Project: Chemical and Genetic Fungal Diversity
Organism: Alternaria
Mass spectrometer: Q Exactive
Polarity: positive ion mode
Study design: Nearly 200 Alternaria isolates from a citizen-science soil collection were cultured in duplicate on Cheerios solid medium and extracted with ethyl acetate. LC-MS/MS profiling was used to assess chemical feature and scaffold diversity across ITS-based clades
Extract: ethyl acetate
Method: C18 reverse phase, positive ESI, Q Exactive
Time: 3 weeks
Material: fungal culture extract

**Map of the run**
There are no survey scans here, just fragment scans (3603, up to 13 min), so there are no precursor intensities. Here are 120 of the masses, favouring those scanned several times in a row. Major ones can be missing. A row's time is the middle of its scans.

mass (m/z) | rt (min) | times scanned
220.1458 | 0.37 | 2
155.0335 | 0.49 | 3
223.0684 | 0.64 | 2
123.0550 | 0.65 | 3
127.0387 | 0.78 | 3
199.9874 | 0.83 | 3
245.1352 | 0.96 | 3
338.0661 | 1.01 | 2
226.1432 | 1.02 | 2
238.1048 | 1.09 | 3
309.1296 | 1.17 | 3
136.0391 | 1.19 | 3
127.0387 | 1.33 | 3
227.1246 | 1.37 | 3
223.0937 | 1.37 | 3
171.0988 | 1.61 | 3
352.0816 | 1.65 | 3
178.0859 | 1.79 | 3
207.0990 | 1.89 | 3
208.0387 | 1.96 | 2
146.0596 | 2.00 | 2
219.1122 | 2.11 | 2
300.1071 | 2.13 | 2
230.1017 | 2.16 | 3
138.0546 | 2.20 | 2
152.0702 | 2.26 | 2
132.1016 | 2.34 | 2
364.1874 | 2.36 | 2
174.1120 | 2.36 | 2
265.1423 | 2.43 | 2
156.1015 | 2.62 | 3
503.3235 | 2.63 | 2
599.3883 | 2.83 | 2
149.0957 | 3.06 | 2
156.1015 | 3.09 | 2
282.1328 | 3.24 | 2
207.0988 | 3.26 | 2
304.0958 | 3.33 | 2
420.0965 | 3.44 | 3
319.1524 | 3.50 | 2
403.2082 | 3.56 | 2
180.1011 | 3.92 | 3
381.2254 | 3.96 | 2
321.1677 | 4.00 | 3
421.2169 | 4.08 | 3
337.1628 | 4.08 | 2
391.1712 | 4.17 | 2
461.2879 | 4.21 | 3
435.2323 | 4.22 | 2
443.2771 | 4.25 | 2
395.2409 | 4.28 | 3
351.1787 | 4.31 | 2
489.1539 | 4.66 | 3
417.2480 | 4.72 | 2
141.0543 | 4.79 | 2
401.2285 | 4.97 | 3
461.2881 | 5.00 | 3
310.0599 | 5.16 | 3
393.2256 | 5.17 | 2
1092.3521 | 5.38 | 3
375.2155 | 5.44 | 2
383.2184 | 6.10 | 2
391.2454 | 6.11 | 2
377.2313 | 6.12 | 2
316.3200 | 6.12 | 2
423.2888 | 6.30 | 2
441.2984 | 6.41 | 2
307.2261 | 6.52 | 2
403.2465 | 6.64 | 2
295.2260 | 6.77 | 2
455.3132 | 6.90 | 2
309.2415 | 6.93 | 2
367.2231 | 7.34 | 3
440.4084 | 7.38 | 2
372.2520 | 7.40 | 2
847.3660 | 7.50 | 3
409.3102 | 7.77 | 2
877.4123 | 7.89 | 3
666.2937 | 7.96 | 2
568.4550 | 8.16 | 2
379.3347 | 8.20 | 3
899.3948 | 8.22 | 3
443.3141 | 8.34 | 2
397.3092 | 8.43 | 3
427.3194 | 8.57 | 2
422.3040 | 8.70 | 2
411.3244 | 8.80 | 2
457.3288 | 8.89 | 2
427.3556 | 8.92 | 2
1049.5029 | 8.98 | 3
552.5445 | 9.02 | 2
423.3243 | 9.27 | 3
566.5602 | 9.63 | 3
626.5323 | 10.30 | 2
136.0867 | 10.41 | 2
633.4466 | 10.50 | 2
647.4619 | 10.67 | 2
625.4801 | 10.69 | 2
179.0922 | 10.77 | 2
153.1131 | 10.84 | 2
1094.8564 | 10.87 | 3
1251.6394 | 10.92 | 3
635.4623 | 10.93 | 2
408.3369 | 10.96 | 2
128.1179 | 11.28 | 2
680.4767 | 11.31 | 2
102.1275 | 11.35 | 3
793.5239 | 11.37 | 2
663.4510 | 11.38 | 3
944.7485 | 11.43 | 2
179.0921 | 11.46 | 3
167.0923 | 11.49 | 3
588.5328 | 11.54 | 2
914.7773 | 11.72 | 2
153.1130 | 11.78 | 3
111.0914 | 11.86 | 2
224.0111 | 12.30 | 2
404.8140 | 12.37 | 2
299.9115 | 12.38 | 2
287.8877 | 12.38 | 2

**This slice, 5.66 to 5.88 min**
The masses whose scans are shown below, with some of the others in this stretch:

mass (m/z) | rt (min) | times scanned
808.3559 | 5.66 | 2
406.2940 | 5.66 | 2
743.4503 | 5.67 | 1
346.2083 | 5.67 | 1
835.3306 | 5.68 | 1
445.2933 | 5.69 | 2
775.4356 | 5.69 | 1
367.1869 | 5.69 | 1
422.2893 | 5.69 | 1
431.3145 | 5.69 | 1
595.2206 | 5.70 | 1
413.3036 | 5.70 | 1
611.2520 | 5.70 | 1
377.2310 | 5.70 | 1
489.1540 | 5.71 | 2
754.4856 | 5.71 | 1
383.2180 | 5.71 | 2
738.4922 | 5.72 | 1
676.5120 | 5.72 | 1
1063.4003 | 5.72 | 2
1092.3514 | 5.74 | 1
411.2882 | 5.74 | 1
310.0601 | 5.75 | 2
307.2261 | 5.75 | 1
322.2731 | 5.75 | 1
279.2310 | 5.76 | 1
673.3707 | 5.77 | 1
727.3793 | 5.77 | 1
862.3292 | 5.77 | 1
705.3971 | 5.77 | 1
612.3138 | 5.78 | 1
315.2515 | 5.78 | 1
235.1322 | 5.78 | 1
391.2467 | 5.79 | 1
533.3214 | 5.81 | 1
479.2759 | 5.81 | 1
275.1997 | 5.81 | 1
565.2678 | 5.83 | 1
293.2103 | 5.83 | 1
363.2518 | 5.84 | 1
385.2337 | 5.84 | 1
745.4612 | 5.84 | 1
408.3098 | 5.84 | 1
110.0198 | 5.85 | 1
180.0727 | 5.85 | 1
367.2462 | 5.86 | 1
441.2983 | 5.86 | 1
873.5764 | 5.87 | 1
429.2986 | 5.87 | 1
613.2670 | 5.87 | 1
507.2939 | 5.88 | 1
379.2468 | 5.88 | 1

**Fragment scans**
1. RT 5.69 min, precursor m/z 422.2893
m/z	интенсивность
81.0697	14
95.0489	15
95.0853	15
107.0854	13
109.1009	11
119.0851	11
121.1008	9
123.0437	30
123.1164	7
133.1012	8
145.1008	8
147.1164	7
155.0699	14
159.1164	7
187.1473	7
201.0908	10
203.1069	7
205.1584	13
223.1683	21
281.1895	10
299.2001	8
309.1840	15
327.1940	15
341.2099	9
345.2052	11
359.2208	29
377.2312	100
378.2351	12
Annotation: Likely formula C24H36O5 ([M+NH4]+, ion C24H40NO5+). Estimated probability 0.88.
Peak assignments: m/z 81.0697 C6H9+; m/z 95.0489 C6H7O+; m/z 95.0853 C7H11+; m/z 107.0854 C8H11+; m/z 109.1009 C8H13+; m/z 119.0851 C9H11+; m/z 123.0437 C7H7O2+; m/z 123.1164 C9H15+; m/z 133.1012 C10H13+; m/z 145.1008 C11H13+; m/z 147.1164 C11H15+; m/z 155.0699 C8H11O3+; m/z 159.1164 C12H15+; m/z 187.1473 C14H19+; m/z 201.0908 C13H13O2+; m/z 203.1069 C13H15O2+; m/z 205.1584 C14H21O+; m/z 223.1683 C14H23O2+; m/z 309.1840 C21H25O2+; m/z 327.1940 C21H27O3+; m/z 341.2099 C22H29O3+; m/z 345.2052 C21H29O4+; m/z 359.2208 C22H31O4+; m/z 377.2312 C22H33O5+ loss of C2H7N

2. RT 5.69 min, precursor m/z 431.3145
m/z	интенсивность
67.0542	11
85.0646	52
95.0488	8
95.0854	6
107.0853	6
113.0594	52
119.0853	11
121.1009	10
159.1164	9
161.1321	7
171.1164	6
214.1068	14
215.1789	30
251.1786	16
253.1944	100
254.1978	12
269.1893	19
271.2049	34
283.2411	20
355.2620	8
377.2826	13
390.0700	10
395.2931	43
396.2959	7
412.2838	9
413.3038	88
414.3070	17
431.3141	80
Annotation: Ion formula probably C27H43O4+. Estimated probability 0.81. Class: Steroids and steroid derivatives.
Peak assignments: m/z 67.0542 C5H7+; m/z 85.0646 C5H9O+; m/z 95.0488 C6H7O+; m/z 95.0854 C7H11+; m/z 107.0853 C8H11+; m/z 113.0594 C6H9O2+; m/z 119.0853 C9H11+; m/z 159.1164 C12H15+; m/z 161.1321 C12H17+; m/z 171.1164 C13H15+; m/z 215.1789 C16H23+; m/z 253.1944 C19H25+; m/z 269.1893 C19H25O+; m/z 271.2049 C19H27O+; m/z 283.2411 C21H31+; m/z 355.2620 C24H35O2+ loss of C3H8O2; m/z 377.2826 C27H37O+ loss of 3 H2O; m/z 395.2931 C27H39O2+ loss of 2 H2O; m/z 413.3038 C27H41O3+ loss of H2O; m/z 431.3141 C27H43O4+ (precursor)

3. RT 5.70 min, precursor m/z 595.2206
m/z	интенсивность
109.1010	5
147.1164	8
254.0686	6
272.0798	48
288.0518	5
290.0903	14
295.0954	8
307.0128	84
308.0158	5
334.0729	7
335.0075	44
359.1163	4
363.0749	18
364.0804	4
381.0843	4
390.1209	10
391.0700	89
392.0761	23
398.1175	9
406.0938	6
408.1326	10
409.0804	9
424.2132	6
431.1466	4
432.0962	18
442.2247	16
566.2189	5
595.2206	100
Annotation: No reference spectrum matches. No formula scored well. By mass alone: 147.1164 C11H15+, 109.1010 C8H13+.

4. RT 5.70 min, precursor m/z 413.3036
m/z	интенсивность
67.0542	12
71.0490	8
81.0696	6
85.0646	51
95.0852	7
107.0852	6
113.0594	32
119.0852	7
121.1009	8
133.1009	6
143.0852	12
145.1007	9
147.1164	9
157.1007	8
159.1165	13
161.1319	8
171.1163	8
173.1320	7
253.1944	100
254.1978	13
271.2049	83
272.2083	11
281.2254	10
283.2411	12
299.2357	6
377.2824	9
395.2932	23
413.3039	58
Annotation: The ion is C27H41O3+. Estimated probability 0.99. Class: Steroids and steroid derivatives.
Peak assignments: m/z 67.0542 C5H7+; m/z 71.0490 C4H7O+; m/z 81.0696 C6H9+; m/z 85.0646 C5H9O+; m/z 95.0852 C7H11+; m/z 107.0852 C8H11+; m/z 113.0594 C6H9O2+; m/z 119.0852 C9H11+; m/z 133.1009 C10H13+; m/z 143.0852 C11H11+; m/z 145.1007 C11H13+; m/z 147.1164 C11H15+; m/z 157.1007 C12H13+; m/z 159.1165 C12H15+; m/z 161.1319 C12H17+; m/z 171.1163 C13H15+; m/z 173.1320 C13H17+; m/z 253.1944 C19H25+; m/z 271.2049 C19H27O+; m/z 281.2254 C21H29+; m/z 283.2411 C21H31+; m/z 299.2357 C21H31O+; m/z 377.2824 C27H37O+ loss of 2 H2O; m/z 395.2932 C27H39O2+ loss of H2O; m/z 413.3039 C27H41O3+ (precursor)

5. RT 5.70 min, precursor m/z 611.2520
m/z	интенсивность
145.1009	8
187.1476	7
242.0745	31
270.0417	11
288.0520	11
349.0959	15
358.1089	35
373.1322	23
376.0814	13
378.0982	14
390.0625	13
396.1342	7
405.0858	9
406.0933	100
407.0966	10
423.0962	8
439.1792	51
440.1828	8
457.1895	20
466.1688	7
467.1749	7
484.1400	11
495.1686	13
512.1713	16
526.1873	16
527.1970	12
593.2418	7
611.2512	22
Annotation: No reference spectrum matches. Formula candidates: C31H39N4O7S+, score 0.17. By mass alone: 145.1009 C11H13+.

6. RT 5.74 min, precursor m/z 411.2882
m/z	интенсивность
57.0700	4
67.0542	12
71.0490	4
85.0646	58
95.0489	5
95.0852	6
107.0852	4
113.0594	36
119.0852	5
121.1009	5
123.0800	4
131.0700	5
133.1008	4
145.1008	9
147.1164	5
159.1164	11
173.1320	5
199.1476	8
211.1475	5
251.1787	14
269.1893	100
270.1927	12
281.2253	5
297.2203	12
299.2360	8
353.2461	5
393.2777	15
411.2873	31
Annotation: The ion is C27H39O3+. Estimated probability 1.00. Class: Steroids and steroid derivatives.
Peak assignments: m/z 57.0700 C4H9+; m/z 67.0542 C5H7+; m/z 71.0490 C4H7O+; m/z 85.0646 C5H9O+; m/z 95.0489 C6H7O+; m/z 95.0852 C7H11+; m/z 107.0852 C8H11+; m/z 113.0594 C6H9O2+; m/z 119.0852 C9H11+; m/z 123.0800 C8H11O+; m/z 131.0700 C6H11O3+; m/z 133.1008 C10H13+; m/z 145.1008 C11H13+; m/z 147.1164 C11H15+; m/z 159.1164 C12H15+; m/z 173.1320 C13H17+; m/z 199.1476 C15H19+; m/z 211.1475 C16H19+; m/z 251.1787 C19H23+; m/z 269.1893 C19H25O+; m/z 281.2253 C21H29+; m/z 297.2203 C21H29O+; m/z 299.2360 C21H31O+; m/z 353.2461 C24H33O2+ loss of C3H6O; m/z 393.2777 C27H37O2+ loss of H2O; m/z 411.2873 C27H39O3+ (precursor)

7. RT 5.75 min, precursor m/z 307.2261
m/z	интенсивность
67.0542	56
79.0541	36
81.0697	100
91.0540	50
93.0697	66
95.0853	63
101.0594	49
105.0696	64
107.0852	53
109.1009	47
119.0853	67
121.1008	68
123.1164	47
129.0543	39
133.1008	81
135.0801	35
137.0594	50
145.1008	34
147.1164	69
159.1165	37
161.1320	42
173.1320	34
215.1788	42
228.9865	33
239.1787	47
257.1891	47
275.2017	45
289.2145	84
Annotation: The ion is C19H31O3+. Estimated probability 1.00.
Peak assignments: m/z 67.0542 C5H7+; m/z 79.0541 C6H7+; m/z 81.0697 C6H9+; m/z 91.0540 C7H7+; m/z 93.0697 C7H9+; m/z 95.0853 C7H11+; m/z 101.0594 C5H9O2+; m/z 105.0696 C8H9+; m/z 107.0852 C8H11+; m/z 109.1009 C8H13+; m/z 119.0853 C9H11+; m/z 123.1164 C9H15+; m/z 129.0543 C6H9O3+; m/z 133.1008 C10H13+; m/z 135.0801 C9H11O+; m/z 137.0594 C8H9O2+; m/z 145.1008 C11H13+; m/z 147.1164 C11H15+; m/z 159.1165 C12H15+; m/z 161.1320 C12H17+; m/z 173.1320 C13H17+; m/z 215.1788 C16H23+ loss of C3H8O3; m/z 239.1787 C18H23+; m/z 257.1891 C18H25O+; m/z 289.2145 C19H29O2+ loss of H2O

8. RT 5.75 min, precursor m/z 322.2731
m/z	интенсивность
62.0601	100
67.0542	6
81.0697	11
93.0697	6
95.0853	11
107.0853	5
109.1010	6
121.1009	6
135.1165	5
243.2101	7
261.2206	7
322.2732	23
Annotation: Tentatively the lipid NAE 18:3 (C20H35NO2, [M+H]+). Estimated probability 0.97.
Peak assignments: m/z 62.0601 C2H8NO+; m/z 67.0542 C5H7+; m/z 81.0697 C6H9+; m/z 93.0697 C7H9+; m/z 95.0853 C7H11+; m/z 107.0853 C8H11+; m/z 109.1010 C8H13+; m/z 135.1165 C10H15+; m/z 243.2101 C18H27+; m/z 261.2206 C18H29O+ loss of C2H7NO; m/z 322.2732 C20H36NO2+ (precursor)

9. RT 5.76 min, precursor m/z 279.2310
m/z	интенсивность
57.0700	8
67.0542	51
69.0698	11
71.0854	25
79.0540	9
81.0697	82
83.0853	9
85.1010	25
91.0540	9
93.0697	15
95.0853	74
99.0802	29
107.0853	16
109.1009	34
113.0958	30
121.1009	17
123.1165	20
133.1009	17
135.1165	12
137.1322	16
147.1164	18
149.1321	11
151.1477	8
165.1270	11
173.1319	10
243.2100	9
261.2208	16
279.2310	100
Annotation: The ion is C18H31O2+. Estimated probability 1.00. Class: Fatty Acyls.
Peak assignments: m/z 57.0700 C4H9+; m/z 67.0542 C5H7+; m/z 69.0698 C5H9+; m/z 71.0854 C5H11+; m/z 79.0540 C6H7+; m/z 81.0697 C6H9+; m/z 83.0853 C6H11+; m/z 85.1010 C6H13+; m/z 91.0540 C7H7+; m/z 93.0697 C7H9+; m/z 95.0853 C7H11+; m/z 99.0802 C6H11O+; m/z 107.0853 C8H11+; m/z 109.1009 C8H13+; m/z 113.0958 C7H13O+; m/z 123.1165 C9H15+; m/z 133.1009 C10H13+; m/z 135.1165 C10H15+; m/z 137.1322 C10H17+; m/z 147.1164 C11H15+; m/z 149.1321 C11H17+; m/z 151.1477 C11H19+; m/z 165.1270 C11H17O+; m/z 243.2100 C18H27+ loss of 2 H2O; m/z 261.2208 C18H29O+ loss of H2O; m/z 279.2310 C18H31O2+ (precursor)

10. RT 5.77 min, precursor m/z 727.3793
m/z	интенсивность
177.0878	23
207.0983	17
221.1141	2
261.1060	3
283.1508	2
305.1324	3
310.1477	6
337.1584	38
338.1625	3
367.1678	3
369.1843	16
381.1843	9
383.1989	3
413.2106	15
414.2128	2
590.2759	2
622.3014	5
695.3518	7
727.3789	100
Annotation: Ion formula probably C27H52N12NaO10+. Estimated probability 0.52.
Candidates for C27H52N12O10 [M+Na]+, with the chance of each: COCN(COC)c1nc(N(COC)COC)nc(N(COC)CN(COC)c2nc(N(COC)COC)nc(N(COC)COC)n2)n1: 0.46; something else: 0.54
Peak assignments: m/z 261.1060 C9H14N6NaO2+; m/z 622.3014 C23H41N11NaO8+; m/z 695.3518 C26H48N12NaO9+ loss of CH4O; m/z 727.3789 C27H52N12NaO10+ (precursor)

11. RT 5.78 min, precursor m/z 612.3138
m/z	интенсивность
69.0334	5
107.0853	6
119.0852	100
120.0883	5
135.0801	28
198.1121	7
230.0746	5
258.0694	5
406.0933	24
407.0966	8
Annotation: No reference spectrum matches. No formula scored well. By mass alone: 135.0801 C9H11O+, 119.0852 C9H11+, 107.0853 C8H11+.

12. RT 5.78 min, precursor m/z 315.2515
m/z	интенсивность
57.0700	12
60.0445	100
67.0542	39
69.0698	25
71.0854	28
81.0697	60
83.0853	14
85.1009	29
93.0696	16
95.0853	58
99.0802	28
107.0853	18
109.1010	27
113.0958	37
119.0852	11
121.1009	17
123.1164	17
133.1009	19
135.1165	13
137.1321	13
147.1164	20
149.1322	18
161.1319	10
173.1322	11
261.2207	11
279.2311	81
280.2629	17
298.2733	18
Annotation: The ion is C18H35O4+. Estimated probability 1.00.
Peak assignments: m/z 57.0700 C4H9+; m/z 67.0542 C5H7+; m/z 69.0698 C5H9+; m/z 71.0854 C5H11+; m/z 81.0697 C6H9+; m/z 83.0853 C6H11+; m/z 85.1009 C6H13+; m/z 93.0696 C7H9+; m/z 95.0853 C7H11+; m/z 99.0802 C6H11O+; m/z 107.0853 C8H11+; m/z 109.1010 C8H13+; m/z 113.0958 C7H13O+; m/z 119.0852 C9H11+; m/z 123.1164 C9H15+; m/z 133.1009 C10H13+; m/z 135.1165 C10H15+; m/z 137.1321 C10H17+; m/z 147.1164 C11H15+; m/z 149.1322 C11H17+; m/z 161.1319 C12H17+; m/z 173.1322 C13H17+; m/z 261.2207 C18H29O+ loss of 3 H2O; m/z 279.2311 C18H31O2+ loss of 2 H2O

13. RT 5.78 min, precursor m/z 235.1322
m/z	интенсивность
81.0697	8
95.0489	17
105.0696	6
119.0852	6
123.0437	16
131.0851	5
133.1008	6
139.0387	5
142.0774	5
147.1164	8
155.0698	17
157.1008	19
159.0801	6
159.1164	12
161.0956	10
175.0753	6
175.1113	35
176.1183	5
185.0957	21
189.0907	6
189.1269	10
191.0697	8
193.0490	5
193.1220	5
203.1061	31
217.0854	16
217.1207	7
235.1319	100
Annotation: The ion is C14H19O3+. Estimated probability 1.00.
Peak assignments: m/z 81.0697 C6H9+; m/z 95.0489 C6H7O+; m/z 105.0696 C8H9+; m/z 119.0852 C9H11+; m/z 123.0437 C7H7O2+; m/z 131.0851 C10H11+; m/z 133.1008 C10H13+; m/z 139.0387 C7H7O3+ loss of C7H12; m/z 142.0774 C11H10+•; m/z 147.1164 C11H15+ loss of C3H4O3; m/z 155.0698 C8H11O3+ loss of C6H8; m/z 157.1008 C12H13+ loss of C2H6O3; m/z 159.0801 C11H11O+ loss of C3H8O2; m/z 159.1164 C12H15+ loss of C2H4O3; m/z 161.0956 C11H13O+ loss of C3H6O2; m/z 175.0753 C11H11O2+ loss of C3H8O; m/z 175.1113 C12H15O+ loss of C2H4O2; m/z 176.1183 C12H16O+•; m/z 185.0957 C13H13O+; m/z 189.0907 C12H13O2+ loss of C2H6O; m/z 189.1269 C13H17O+ loss of CH2O2; m/z 191.0697 C11H11O3+ loss of C3H8; m/z 193.1220 C12H17O2+ loss of C2H2O; m/z 203.1061 C13H15O2+ loss of CH4O; m/z 217.1207 C14H17O2+ loss of H2O; m/z 235.1319 C14H19O3+ (precursor)

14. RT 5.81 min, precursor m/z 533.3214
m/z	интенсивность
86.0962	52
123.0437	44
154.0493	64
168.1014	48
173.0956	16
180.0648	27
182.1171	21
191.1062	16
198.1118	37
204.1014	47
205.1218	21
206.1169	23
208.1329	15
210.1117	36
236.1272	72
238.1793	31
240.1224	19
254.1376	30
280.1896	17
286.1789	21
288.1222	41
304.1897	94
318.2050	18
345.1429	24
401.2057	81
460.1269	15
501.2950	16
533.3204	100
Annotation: Ion formula probably C29H45N2O7+. Another ion of the same compound would help confirm this. Estimated probability 0.67.
Peak assignments: m/z 86.0962 C5H12N+; m/z 123.0437 C7H7O2+; m/z 154.0493 C7H8NO3+; m/z 168.1014 C9H14NO2+; m/z 173.0956 C12H13O+; m/z 180.0648 C9H10NO3+; m/z 182.1171 C10H16NO2+; m/z 191.1062 C12H15O2+; m/z 198.1118 C10H16NO3+; m/z 204.1014 C12H14NO2+; m/z 205.1218 C13H17O2+; m/z 206.1169 C12H16NO2+; m/z 208.1329 C12H18NO2+; m/z 210.1117 C11H16NO3+; m/z 236.1272 C13H18NO3+; m/z 238.1793 C14H24NO2+; m/z 240.1224 C12H18NO4+; m/z 254.1376 C13H20NO4+; m/z 280.1896 C16H26NO3+; m/z 286.1789 C18H24NO2+; m/z 288.1222 C16H18NO4+; m/z 304.1897 C18H26NO3+; m/z 318.2050 C19H28NO3+; m/z 345.1429 C18H21N2O5+; m/z 401.2057 C22H29N2O5+; m/z 501.2950 C28H41N2O6+ loss of CH4O; m/z 533.3204 C29H45N2O7+ (precursor)

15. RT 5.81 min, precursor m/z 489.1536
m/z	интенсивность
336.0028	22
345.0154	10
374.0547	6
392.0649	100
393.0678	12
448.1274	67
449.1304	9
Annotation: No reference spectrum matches. No formula scored well.

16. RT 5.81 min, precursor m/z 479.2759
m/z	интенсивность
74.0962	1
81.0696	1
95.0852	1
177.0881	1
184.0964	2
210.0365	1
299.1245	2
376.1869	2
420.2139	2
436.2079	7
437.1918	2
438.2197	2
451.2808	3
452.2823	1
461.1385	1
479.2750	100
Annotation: The ion is C28H40NaO5+. Another ion of the same compound would help confirm this.

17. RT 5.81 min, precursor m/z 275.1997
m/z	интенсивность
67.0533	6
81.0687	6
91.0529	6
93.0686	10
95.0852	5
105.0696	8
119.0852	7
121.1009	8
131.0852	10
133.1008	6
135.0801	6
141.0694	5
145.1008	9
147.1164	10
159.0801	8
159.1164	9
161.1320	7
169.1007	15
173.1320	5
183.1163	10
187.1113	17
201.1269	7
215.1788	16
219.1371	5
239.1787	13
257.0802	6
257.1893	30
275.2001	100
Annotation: The ion is C18H27O2+. Estimated probability 1.00.
Peak assignments: m/z 67.0533 C5H7+; m/z 81.0687 C6H9+; m/z 95.0852 C7H11+; m/z 105.0696 C8H9+; m/z 119.0852 C9H11+; m/z 131.0852 C10H11+; m/z 133.1008 C10H13+; m/z 135.0801 C9H11O+; m/z 141.0694 C11H9+; m/z 145.1008 C11H13+; m/z 147.1164 C11H15+; m/z 159.0801 C11H11O+; m/z 159.1164 C12H15+; m/z 161.1320 C12H17+; m/z 173.1320 C13H17+; m/z 187.1113 C13H15O+ loss of C5H12O; m/z 201.1269 C14H17O+ loss of C4H10O; m/z 215.1788 C16H23+ loss of C2H4O2; m/z 219.1371 C14H19O2+ loss of C4H8; m/z 239.1787 C18H23+ loss of 2 H2O; m/z 257.1893 C18H25O+ loss of H2O; m/z 275.2001 C18H27O2+ (precursor)

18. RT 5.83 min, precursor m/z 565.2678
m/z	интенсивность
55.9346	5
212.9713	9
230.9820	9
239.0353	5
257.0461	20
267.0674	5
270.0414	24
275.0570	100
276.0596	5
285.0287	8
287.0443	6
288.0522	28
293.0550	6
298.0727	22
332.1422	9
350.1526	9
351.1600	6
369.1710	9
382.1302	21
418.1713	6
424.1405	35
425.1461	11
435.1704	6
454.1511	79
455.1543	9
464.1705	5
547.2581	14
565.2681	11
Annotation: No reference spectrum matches. Formula candidates: C35H37N2O5+, score 0.80; C27H41N4O7S+, score 0.19. The first would be C35H36N2O5 as [M+H]+. Assuming C35H37N2O5+: peaks explained: 547.2581 C35H35N2O4+, 435.1704 C28H23N2O3+, 350.1526 C25H20NO+, 332.1422 C25H18N+, 293.0550 C16H9N2O4+. Neutral losses: H2O to 547.2581.

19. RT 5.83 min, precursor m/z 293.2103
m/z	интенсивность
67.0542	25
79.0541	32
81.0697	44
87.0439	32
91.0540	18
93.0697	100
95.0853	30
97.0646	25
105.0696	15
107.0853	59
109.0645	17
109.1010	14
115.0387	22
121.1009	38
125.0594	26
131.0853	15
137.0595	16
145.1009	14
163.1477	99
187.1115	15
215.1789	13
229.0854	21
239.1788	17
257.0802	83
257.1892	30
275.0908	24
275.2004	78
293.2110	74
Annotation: The ion is C18H29O3+. Estimated probability 1.00.
Peak assignments: m/z 67.0542 C5H7+; m/z 79.0541 C6H7+; m/z 81.0697 C6H9+; m/z 87.0439 C4H7O2+; m/z 91.0540 C7H7+; m/z 93.0697 C7H9+; m/z 95.0853 C7H11+; m/z 97.0646 C6H9O+; m/z 105.0696 C8H9+; m/z 107.0853 C8H11+; m/z 109.0645 C7H9O+; m/z 109.1010 C8H13+; m/z 115.0387 C5H7O3+; m/z 125.0594 C7H9O2+; m/z 131.0853 C10H11+; m/z 137.0595 C8H9O2+; m/z 145.1009 C11H13+; m/z 163.1477 C12H19+; m/z 215.1789 C16H23+ loss of C2H6O3; m/z 239.1788 C18H23+ loss of 3 H2O; m/z 257.1892 C18H25O+ loss of 2 H2O; m/z 275.2004 C18H27O2+ loss of H2O; m/z 293.2110 C18H29O3+ (precursor)

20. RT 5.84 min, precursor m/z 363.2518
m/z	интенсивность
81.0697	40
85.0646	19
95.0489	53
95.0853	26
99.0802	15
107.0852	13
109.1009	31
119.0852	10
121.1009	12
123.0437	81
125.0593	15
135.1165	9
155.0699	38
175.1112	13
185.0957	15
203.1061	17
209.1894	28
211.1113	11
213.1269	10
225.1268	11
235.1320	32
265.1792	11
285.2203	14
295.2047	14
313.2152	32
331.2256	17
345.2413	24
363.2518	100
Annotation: The ion is C22H35O4+. Estimated probability 1.00. Class: Prenol lipids.
Peak assignments: m/z 81.0697 C6H9+; m/z 85.0646 C5H9O+; m/z 95.0489 C6H7O+; m/z 95.0853 C7H11+; m/z 99.0802 C6H11O+; m/z 107.0852 C8H11+; m/z 109.1009 C8H13+; m/z 119.0852 C9H11+; m/z 123.0437 C7H7O2+; m/z 125.0593 C7H9O2+; m/z 135.1165 C10H15+; m/z 155.0699 C8H11O3+; m/z 175.1112 C12H15O+; m/z 185.0957 C13H13O+; m/z 203.1061 C13H15O2+; m/z 209.1894 C14H25O+; m/z 235.1320 C14H19O3+; m/z 265.1792 C16H25O3+ loss of C6H10O; m/z 285.2203 C20H29O+ loss of C2H6O3; m/z 295.2047 C21H27O+; m/z 313.2152 C21H29O2+; m/z 331.2256 C21H31O3+ loss of CH4O; m/z 345.2413 C22H33O3+ loss of H2O; m/z 363.2518 C22H35O4+ (precursor)

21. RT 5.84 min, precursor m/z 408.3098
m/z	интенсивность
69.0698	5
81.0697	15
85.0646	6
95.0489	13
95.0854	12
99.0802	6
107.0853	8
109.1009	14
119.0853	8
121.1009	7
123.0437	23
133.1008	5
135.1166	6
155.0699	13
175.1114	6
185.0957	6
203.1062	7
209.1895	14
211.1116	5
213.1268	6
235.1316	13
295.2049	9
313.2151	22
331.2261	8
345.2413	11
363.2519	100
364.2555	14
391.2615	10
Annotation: Likely formula C24H38O4 ([M+NH4]+, ion C24H42NO4+). Estimated probability 0.81.
Peak assignments: m/z 69.0698 C5H9+; m/z 81.0697 C6H9+; m/z 85.0646 C5H9O+; m/z 95.0489 C6H7O+; m/z 95.0854 C7H11+; m/z 99.0802 C6H11O+; m/z 107.0853 C8H11+; m/z 109.1009 C8H13+; m/z 119.0853 C9H11+; m/z 123.0437 C7H7O2+; m/z 133.1008 C10H13+; m/z 135.1166 C10H15+; m/z 155.0699 C8H11O3+; m/z 175.1114 C12H15O+; m/z 185.0957 C13H13O+; m/z 203.1062 C13H15O2+; m/z 209.1895 C14H25O+; m/z 211.1116 C15H15O+; m/z 213.1268 C15H17O+; m/z 235.1316 C14H19O3+; m/z 295.2049 C21H27O+; m/z 313.2151 C21H29O2+; m/z 331.2261 C21H31O3+; m/z 345.2413 C22H33O3+; m/z 363.2519 C22H35O4+ loss of C2H7N

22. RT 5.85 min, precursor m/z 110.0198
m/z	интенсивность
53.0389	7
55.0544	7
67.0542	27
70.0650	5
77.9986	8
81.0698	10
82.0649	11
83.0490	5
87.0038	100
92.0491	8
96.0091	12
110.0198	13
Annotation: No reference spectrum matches. No formula scored well.

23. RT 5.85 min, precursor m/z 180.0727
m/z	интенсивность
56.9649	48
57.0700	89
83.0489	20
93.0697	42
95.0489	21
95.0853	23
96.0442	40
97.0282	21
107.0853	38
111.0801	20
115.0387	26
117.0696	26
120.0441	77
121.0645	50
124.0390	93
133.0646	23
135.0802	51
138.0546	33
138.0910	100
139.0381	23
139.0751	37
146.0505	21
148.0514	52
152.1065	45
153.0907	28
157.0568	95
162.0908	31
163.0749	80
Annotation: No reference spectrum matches. No formula scored well. By mass alone: 117.0696 C9H9+, 107.0853 C8H11+, 97.0282 C5H5O2+, 96.0442 C5H6NO+, 83.0489 C5H7O+, 57.0700 C4H9+.

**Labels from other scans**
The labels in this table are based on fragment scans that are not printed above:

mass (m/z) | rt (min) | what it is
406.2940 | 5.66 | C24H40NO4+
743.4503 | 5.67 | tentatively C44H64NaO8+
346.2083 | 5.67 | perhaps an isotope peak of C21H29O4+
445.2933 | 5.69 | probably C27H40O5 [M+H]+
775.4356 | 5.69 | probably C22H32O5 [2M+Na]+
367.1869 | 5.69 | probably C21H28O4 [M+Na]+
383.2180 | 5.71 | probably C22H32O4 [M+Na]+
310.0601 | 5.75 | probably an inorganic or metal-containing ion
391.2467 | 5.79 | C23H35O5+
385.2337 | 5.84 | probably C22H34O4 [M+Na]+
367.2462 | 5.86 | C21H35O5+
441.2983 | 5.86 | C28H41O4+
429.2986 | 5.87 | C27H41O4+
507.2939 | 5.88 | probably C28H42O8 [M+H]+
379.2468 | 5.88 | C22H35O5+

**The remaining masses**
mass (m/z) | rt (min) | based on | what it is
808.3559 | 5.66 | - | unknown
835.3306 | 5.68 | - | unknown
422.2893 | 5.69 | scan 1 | probably C24H36O5 [M+NH4]+
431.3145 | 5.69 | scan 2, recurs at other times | tentatively C27H43O4+ (perhaps background, or a peak's tail)
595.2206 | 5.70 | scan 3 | unknown
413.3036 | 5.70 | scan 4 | C27H41O3+
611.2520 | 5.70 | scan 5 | unknown
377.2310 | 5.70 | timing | probably [M+H]+ of the molecule that gives 775.4356 (C22H32O5)
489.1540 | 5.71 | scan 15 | unknown
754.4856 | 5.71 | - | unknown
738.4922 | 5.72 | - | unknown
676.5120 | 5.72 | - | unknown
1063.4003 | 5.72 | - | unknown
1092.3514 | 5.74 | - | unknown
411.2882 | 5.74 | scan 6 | C27H39O3+
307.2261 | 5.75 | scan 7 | C19H31O3+
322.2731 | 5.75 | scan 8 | tentatively NAE 18:3, C20H35NO2 [M+H]+
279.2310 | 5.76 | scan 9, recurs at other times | C18H31O2+ (perhaps background, or a peak's tail)
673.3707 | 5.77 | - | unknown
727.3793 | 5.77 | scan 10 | tentatively C27H52N12NaO10+
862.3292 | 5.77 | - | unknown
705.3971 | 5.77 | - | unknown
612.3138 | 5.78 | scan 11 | unknown
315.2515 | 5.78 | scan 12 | C18H35O4+
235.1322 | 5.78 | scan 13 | C14H19O3+
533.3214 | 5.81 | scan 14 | tentatively C29H45N2O7+
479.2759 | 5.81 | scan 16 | probably C28H40NaO5+
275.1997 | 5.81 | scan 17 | C18H27O2+
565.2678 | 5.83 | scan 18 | unknown
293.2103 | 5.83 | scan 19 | C18H29O3+
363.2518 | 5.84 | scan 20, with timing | probably [M+H]+ of the molecule that gives 385.2337 (C22H34O4)
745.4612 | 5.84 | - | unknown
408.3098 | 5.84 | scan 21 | probably C24H38O4 [M+NH4]+
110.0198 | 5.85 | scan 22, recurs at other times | unknown (perhaps background, or a peak's tail)
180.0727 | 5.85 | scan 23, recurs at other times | unknown (perhaps background, or a peak's tail)
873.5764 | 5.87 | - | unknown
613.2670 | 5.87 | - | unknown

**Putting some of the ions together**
- At 5.69 min, 2 masses probably come from one molecule, C22H32O5: 775.4356 [2M+Na]+ and 377.2310 [M+H]+.
- At 5.84 min, 2 masses probably come from one molecule, C22H34O4: 385.2337 [M+Na]+ and 363.2518 [M+H]+.